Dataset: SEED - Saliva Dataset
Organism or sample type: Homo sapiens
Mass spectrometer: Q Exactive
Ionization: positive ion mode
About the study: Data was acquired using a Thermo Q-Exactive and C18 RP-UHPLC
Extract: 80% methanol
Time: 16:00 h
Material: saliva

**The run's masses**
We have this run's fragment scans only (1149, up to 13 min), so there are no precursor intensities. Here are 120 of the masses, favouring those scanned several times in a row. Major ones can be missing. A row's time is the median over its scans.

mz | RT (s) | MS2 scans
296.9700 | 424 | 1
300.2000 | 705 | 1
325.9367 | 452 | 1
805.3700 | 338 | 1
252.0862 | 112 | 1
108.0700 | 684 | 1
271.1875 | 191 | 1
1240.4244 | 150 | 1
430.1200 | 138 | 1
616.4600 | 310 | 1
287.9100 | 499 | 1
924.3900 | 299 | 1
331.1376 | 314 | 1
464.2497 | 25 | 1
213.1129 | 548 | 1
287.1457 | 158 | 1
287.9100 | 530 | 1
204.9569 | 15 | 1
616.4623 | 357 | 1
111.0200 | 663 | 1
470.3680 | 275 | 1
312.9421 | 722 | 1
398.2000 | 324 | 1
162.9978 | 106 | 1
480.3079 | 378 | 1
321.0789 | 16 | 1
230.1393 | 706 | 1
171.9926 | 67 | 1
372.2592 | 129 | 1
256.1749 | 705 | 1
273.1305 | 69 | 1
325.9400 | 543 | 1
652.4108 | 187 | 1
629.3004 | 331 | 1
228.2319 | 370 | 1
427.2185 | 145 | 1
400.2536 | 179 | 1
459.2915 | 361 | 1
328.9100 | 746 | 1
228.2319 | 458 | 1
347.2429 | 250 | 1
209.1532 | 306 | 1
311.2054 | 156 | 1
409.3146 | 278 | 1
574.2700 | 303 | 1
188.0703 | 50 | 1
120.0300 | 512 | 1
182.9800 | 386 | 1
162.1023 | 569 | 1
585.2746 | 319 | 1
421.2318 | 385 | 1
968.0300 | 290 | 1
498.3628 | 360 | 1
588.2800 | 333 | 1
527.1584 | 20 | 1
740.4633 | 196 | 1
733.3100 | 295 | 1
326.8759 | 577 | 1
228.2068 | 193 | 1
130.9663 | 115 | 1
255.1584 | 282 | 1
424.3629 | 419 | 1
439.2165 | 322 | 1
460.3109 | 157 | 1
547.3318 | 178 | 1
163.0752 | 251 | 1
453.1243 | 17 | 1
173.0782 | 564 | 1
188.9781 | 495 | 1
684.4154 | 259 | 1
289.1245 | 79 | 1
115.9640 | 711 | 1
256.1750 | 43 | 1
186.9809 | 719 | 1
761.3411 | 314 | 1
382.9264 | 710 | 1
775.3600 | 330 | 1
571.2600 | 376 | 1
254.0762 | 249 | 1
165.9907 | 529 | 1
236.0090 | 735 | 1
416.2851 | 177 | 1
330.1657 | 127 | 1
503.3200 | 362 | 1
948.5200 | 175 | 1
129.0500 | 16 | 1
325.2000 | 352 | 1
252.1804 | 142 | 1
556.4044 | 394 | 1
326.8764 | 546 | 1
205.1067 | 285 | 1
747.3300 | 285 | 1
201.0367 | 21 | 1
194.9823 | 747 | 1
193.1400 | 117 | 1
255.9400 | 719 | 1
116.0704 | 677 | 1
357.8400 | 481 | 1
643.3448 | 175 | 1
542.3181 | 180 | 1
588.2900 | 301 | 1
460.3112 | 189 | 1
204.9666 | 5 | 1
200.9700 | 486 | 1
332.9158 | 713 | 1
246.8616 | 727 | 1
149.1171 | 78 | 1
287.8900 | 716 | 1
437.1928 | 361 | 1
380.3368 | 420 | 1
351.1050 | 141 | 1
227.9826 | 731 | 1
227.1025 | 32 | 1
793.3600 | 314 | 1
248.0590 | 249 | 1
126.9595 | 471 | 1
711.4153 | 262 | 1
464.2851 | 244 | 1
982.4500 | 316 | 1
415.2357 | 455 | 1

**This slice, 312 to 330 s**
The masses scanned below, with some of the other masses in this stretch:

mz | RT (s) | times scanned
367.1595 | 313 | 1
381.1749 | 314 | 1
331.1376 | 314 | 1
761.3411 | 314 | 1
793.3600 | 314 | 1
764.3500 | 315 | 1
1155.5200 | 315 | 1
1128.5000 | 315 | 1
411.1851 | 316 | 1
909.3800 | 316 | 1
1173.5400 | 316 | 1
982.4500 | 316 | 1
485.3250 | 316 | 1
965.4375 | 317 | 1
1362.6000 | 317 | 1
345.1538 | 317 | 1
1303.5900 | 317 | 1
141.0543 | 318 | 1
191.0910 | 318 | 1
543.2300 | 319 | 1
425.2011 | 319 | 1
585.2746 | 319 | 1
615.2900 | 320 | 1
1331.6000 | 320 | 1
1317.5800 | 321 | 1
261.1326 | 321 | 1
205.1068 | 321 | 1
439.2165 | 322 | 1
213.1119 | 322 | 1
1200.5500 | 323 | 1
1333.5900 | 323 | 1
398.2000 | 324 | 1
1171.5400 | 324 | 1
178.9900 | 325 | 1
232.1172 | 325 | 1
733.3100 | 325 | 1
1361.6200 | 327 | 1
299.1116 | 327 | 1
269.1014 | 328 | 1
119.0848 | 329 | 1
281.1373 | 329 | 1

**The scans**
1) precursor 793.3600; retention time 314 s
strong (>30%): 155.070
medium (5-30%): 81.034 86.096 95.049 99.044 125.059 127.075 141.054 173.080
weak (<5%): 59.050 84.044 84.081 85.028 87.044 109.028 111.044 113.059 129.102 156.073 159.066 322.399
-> Small ions: 155.070 C8H11O3+, 141.054 C7H9O3+, 127.075 C7H11O2+, 125.059 C7H9O2+, 99.044 C5H7O2+, 95.049 C6H7O+, 86.096 C5H12N+, 81.034 C5H5O+.

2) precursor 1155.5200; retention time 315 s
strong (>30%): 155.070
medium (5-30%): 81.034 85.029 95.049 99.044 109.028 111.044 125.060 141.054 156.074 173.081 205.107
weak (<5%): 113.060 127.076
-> Small ions: 173.081 C8H13O4+, 155.070 C8H11O3+, 141.054 C7H9O3+, 125.060 C7H9O2+, 111.044 C6H7O2+, 109.028 C6H5O2+, 99.044 C5H7O2+, 95.049 C6H7O+, 85.029 C4H5O2+, 81.034 C5H5O+.

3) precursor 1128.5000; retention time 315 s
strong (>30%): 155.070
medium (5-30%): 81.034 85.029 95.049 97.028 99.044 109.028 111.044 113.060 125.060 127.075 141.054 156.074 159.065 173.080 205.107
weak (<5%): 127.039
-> Small ions: 159.065 C7H11O4+, 155.070 C8H11O3+, 141.054 C7H9O3+, 127.075 C7H11O2+, 125.060 C7H9O2+, 113.060 C6H9O2+, 111.044 C6H7O2+, 109.028 C6H5O2+, 99.044 C5H7O2+, 97.028 C5H5O2+, 95.049 C6H7O+, 85.029 C4H5O2+, 81.034 C5H5O+.

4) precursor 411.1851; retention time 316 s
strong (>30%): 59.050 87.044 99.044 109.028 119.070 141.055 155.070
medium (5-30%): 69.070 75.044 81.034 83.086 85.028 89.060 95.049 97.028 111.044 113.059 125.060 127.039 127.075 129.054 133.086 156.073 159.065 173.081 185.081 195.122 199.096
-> Ion formula probably C17H31O11+. (p = 0.79).
Assigned peaks:
59.050 C3H7O+
69.070 C5H9+
75.044 C3H7O2+
81.034 C5H5O+
83.086 C6H11+
85.028 C4H5O2+
87.044 C4H7O2+
89.060 C4H9O2+
95.049 C6H7O+
97.028 C5H5O2+
99.044 C5H7O2+
109.028 C6H5O2+
111.044 C6H7O2+
113.059 C6H9O2+
119.070 C5H11O3+
125.060 C7H9O2+
127.039 C6H7O3+
127.075 C7H11O2+
129.054 C6H9O3+
133.086 C6H13O3+
141.055 C7H9O3+
155.070 C8H11O3+
159.065 C7H11O4+
173.081 C8H13O4+
185.081 C9H13O4+
195.122 C8H19O5+
199.096 C10H15O4+

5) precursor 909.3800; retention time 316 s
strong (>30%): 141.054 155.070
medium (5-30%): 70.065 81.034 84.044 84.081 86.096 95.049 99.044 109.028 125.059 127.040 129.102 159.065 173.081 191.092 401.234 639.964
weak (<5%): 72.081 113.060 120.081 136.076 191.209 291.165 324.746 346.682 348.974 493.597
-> Small ions: 159.065 C7H11O4+, 155.070 C8H11O3+, 141.054 C7H9O3+, 129.102 C6H13N2O+, 109.028 C6H5O2+, 99.044 C5H7O2+, 95.049 C6H7O+, 86.096 C5H12N+, 84.081 C5H10N+, 84.044 C4H6NO+, 81.034 C5H5O+, 70.065 C4H8N+. Often a marker: 86.096 (leucine or isoleucine immonium); isomers are possible.

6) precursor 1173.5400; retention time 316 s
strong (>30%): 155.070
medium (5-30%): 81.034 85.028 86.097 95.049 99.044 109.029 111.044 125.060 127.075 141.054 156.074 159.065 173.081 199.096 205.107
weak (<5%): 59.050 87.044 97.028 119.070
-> Small ions: 173.081 C8H13O4+, 159.065 C7H11O4+, 155.070 C8H11O3+, 141.054 C7H9O3+, 127.075 C7H11O2+, 125.060 C7H9O2+, 111.044 C6H7O2+, 109.029 C6H5O2+, 99.044 C5H7O2+, 95.049 C6H7O+, 86.097 C5H12N+, 85.028 C4H5O2+, 81.034 C5H5O+.

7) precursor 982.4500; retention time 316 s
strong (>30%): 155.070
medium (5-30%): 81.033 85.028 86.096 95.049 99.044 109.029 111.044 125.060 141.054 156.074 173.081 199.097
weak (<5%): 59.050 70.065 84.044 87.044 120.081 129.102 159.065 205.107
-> Small ions: 155.070 C8H11O3+, 141.054 C7H9O3+, 125.060 C7H9O2+, 111.044 C6H7O2+, 109.029 C6H5O2+, 99.044 C5H7O2+, 95.049 C6H7O+, 86.096 C5H12N+, 85.028 C4H5O2+, 81.033 C5H5O+.

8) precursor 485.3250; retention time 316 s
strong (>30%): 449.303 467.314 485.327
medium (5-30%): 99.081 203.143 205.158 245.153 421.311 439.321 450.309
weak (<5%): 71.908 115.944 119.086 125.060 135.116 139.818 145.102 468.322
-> Composition C30H45O5+; not identified further. (p = 0.99).
Assigned peaks:
99.081 C6H11O+
119.086 C9H11+
125.060 C7H9O2+
135.116 C10H15+
145.102 C11H13+
203.143 C14H19O+
205.158 C14H21O+
245.153 C16H21O2+
421.311 C29H41O2+ (loss of CH2O2 + H2O)
439.321 C29H43O3+ (loss of CH2O2)
467.314 C30H43O4+ (loss of H2O)
468.322 C30H44O4+•
485.327 precursor

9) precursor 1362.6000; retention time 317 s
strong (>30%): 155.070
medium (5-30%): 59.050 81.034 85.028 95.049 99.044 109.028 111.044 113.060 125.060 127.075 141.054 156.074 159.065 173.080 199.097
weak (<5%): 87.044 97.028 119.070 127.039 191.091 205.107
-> Small ions: 159.065 C7H11O4+, 155.070 C8H11O3+, 141.054 C7H9O3+, 127.075 C7H11O2+, 125.060 C7H9O2+, 113.060 C6H9O2+, 111.044 C6H7O2+, 109.028 C6H5O2+, 99.044 C5H7O2+, 95.049 C6H7O+, 85.028 C4H5O2+, 81.034 C5H5O+, 59.050 C3H7O+.

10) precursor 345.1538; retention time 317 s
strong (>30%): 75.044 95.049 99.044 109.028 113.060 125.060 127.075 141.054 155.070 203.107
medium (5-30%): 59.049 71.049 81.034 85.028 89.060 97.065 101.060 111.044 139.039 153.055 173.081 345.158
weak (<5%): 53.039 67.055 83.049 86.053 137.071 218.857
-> Composition C16H25O8+; not identified further. (p = 0.93).
Assigned peaks:
53.039 C4H5+
59.049 C3H7O+
67.055 C5H7+
71.049 C4H7O+
75.044 C3H7O2+
81.034 C5H5O+
83.049 C5H7O+
85.028 C4H5O2+
89.060 C4H9O2+
95.049 C6H7O+
97.065 C6H9O+
99.044 C5H7O2+
101.060 C5H9O2+
109.028 C6H5O2+
111.044 C6H7O2+
113.060 C6H9O2+
125.060 C7H9O2+
127.075 C7H11O2+
139.039 C7H7O3+
141.054 C7H9O3+
153.055 C8H9O3+
155.070 C8H11O3+
173.081 C8H13O4+
203.107 C13H15O2+
345.158 precursor

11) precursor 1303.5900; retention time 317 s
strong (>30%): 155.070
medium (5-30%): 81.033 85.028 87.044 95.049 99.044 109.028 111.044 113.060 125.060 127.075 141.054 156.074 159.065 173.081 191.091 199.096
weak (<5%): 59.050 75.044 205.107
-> Small ions: 159.065 C7H11O4+, 155.070 C8H11O3+, 141.054 C7H9O3+, 127.075 C7H11O2+, 125.060 C7H9O2+, 113.060 C6H9O2+, 111.044 C6H7O2+, 109.028 C6H5O2+, 99.044 C5H7O2+, 95.049 C6H7O+, 87.044 C4H7O2+, 85.028 C4H5O2+, 81.033 C5H5O+.

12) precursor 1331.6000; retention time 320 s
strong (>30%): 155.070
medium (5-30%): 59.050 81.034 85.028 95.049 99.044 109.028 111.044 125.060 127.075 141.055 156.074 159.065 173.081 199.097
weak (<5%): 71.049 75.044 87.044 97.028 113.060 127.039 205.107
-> Small ions: 173.081 C8H13O4+, 159.065 C7H11O4+, 155.070 C8H11O3+, 141.055 C7H9O3+, 127.075 C7H11O2+, 125.060 C7H9O2+, 111.044 C6H7O2+, 109.028 C6H5O2+, 99.044 C5H7O2+, 95.049 C6H7O+, 85.028 C4H5O2+, 81.034 C5H5O+, 59.050 C3H7O+.

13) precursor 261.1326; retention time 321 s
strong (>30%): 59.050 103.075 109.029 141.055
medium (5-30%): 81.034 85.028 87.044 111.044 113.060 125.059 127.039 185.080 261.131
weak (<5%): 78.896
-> Ion formula probably C12H21O6+. (p = 0.72).
Assigned peaks:
59.050 C3H7O+
81.034 C5H5O+
85.028 C4H5O2+
87.044 C4H7O2+
103.075 C5H11O2+
109.029 C6H5O2+
111.044 C6H7O2+
113.060 C6H9O2+
125.059 C7H9O2+
127.039 C6H7O3+
141.055 C7H9O3+
185.080 C9H13O4+ (loss of C3H8O2)
261.131 precursor

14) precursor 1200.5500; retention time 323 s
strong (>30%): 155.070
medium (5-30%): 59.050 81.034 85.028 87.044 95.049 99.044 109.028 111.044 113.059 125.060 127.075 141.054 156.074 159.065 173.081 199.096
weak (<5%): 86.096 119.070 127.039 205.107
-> Small ions: 173.081 C8H13O4+, 159.065 C7H11O4+, 155.070 C8H11O3+, 141.054 C7H9O3+, 127.075 C7H11O2+, 125.060 C7H9O2+, 113.059 C6H9O2+, 111.044 C6H7O2+, 109.028 C6H5O2+, 99.044 C5H7O2+, 95.049 C6H7O+, 87.044 C4H7O2+, 85.028 C4H5O2+, 81.034 C5H5O+, 59.050 C3H7O+.

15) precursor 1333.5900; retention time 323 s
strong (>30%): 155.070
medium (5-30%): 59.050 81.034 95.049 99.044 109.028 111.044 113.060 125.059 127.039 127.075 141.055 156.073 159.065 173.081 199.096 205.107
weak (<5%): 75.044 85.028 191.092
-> Small ions: 173.081 C8H13O4+, 159.065 C7H11O4+, 155.070 C8H11O3+, 141.055 C7H9O3+, 127.075 C7H11O2+, 127.039 C6H7O3+, 125.059 C7H9O2+, 113.060 C6H9O2+, 111.044 C6H7O2+, 109.028 C6H5O2+, 99.044 C5H7O2+, 95.049 C6H7O+, 81.034 C5H5O+, 59.050 C3H7O+.

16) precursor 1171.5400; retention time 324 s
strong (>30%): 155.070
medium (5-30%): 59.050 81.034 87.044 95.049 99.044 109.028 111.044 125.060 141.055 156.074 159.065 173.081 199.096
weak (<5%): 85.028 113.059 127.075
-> Small ions: 159.065 C7H11O4+, 155.070 C8H11O3+, 141.055 C7H9O3+, 125.060 C7H9O2+, 111.044 C6H7O2+, 109.028 C6H5O2+, 99.044 C5H7O2+, 95.049 C6H7O+, 87.044 C4H7O2+, 81.034 C5H5O+, 59.050 C3H7O+.

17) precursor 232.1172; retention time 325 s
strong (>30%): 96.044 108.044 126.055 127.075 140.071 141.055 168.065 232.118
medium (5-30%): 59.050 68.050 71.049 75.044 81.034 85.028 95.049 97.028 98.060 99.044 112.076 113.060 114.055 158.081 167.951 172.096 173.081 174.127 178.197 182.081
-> Ion formula probably C10H18NO5+. (p = 0.81).
Assigned peaks:
59.050 C3H7O+
68.050 C4H6N+
71.049 C4H7O+
75.044 C3H7O2+
81.034 C5H5O+
85.028 C4H5O2+
95.049 C6H7O+
96.044 C5H6NO+
97.028 C5H5O2+
98.060 C5H8NO+
99.044 C5H7O2+
108.044 C6H6NO+
112.076 C6H10NO+
113.060 C6H9O2+
114.055 C5H8NO2+
126.055 C6H8NO2+
127.075 C7H11O2+
140.071 C7H10NO2+ (loss of C3H8O3)
141.055 C7H9O3+ (loss of C3H9NO2)
158.081 C7H12NO3+ (loss of C3H6O2)
168.065 C8H10NO3+
172.096 C8H14NO3+ (loss of C2H4O2)
173.081 C8H13O4+ (loss of C2H5NO)
182.081 C9H12NO3+
232.118 precursor

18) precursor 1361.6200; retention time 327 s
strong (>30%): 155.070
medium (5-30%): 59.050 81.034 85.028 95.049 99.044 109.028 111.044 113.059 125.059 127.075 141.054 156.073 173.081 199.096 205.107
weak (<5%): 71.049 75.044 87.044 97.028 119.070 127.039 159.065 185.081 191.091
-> Small ions: 173.081 C8H13O4+, 155.070 C8H11O3+, 141.054 C7H9O3+, 127.075 C7H11O2+, 125.059 C7H9O2+, 113.059 C6H9O2+, 111.044 C6H7O2+, 109.028 C6H5O2+, 99.044 C5H7O2+, 95.049 C6H7O+, 85.028 C4H5O2+, 81.034 C5H5O+, 59.050 C3H7O+.

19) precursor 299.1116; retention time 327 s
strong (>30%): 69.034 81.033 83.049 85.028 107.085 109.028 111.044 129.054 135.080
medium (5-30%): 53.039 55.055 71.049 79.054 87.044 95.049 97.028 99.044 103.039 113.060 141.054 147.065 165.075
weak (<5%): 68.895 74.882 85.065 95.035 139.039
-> Ion formula probably C14H19O7+. Another ion of the same compound would help confirm this. (p = 0.63).
Assigned peaks:
53.039 C4H5+
55.055 C4H7+
69.034 C4H5O+
71.049 C4H7O+
79.054 C6H7+
81.033 C5H5O+
83.049 C5H7O+
85.028 C4H5O2+
85.065 C5H9O+
87.044 C4H7O2+
95.035 C2H7O4+
95.049 C6H7O+
97.028 C5H5O2+
99.044 C5H7O2+
103.039 C4H7O3+
107.085 C8H11+
109.028 C6H5O2+
111.044 C6H7O2+
113.060 C6H9O2+
129.054 C6H9O3+
135.080 C9H11O+
139.039 C7H7O3+
141.054 C7H9O3+
147.065 C6H11O4+
165.075 C6H13O5+

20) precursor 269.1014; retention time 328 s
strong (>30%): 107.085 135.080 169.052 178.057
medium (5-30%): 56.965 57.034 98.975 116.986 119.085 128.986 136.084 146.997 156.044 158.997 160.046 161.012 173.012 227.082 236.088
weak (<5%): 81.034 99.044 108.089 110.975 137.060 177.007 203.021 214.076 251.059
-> Small ions: 135.080 C9H11O+, 119.085 C9H11+, 107.085 C8H11+, 57.034 C3H5O+.

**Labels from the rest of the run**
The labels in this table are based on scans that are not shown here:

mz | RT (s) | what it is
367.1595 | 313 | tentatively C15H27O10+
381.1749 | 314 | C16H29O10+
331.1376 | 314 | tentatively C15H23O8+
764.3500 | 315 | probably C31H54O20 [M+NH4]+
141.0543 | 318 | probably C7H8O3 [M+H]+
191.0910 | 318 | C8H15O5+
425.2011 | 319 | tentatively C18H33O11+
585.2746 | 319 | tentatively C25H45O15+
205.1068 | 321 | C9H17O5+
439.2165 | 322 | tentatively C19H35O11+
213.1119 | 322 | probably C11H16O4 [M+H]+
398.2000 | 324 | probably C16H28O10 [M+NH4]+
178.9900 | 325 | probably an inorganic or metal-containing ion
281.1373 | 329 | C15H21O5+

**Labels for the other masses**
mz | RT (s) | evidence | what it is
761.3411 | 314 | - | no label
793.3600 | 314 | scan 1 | no label
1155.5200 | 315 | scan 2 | no label
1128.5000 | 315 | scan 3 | no label
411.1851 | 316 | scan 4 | tentatively C17H31O11+
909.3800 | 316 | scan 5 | no label
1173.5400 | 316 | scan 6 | no label
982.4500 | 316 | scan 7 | no label
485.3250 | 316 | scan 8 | C30H45O5+
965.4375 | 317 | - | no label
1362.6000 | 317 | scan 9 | no label
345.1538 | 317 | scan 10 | C16H25O8+
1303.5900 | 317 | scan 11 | no label
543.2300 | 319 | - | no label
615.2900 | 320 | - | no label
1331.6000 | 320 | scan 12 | no label
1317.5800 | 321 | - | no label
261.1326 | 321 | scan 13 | tentatively C12H21O6+
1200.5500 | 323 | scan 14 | no label
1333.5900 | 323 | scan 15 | no label
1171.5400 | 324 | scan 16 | no label
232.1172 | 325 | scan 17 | tentatively C10H18NO5+
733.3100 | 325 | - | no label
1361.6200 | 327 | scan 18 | no label
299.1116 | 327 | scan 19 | tentatively C14H19O7+
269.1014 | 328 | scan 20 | no label
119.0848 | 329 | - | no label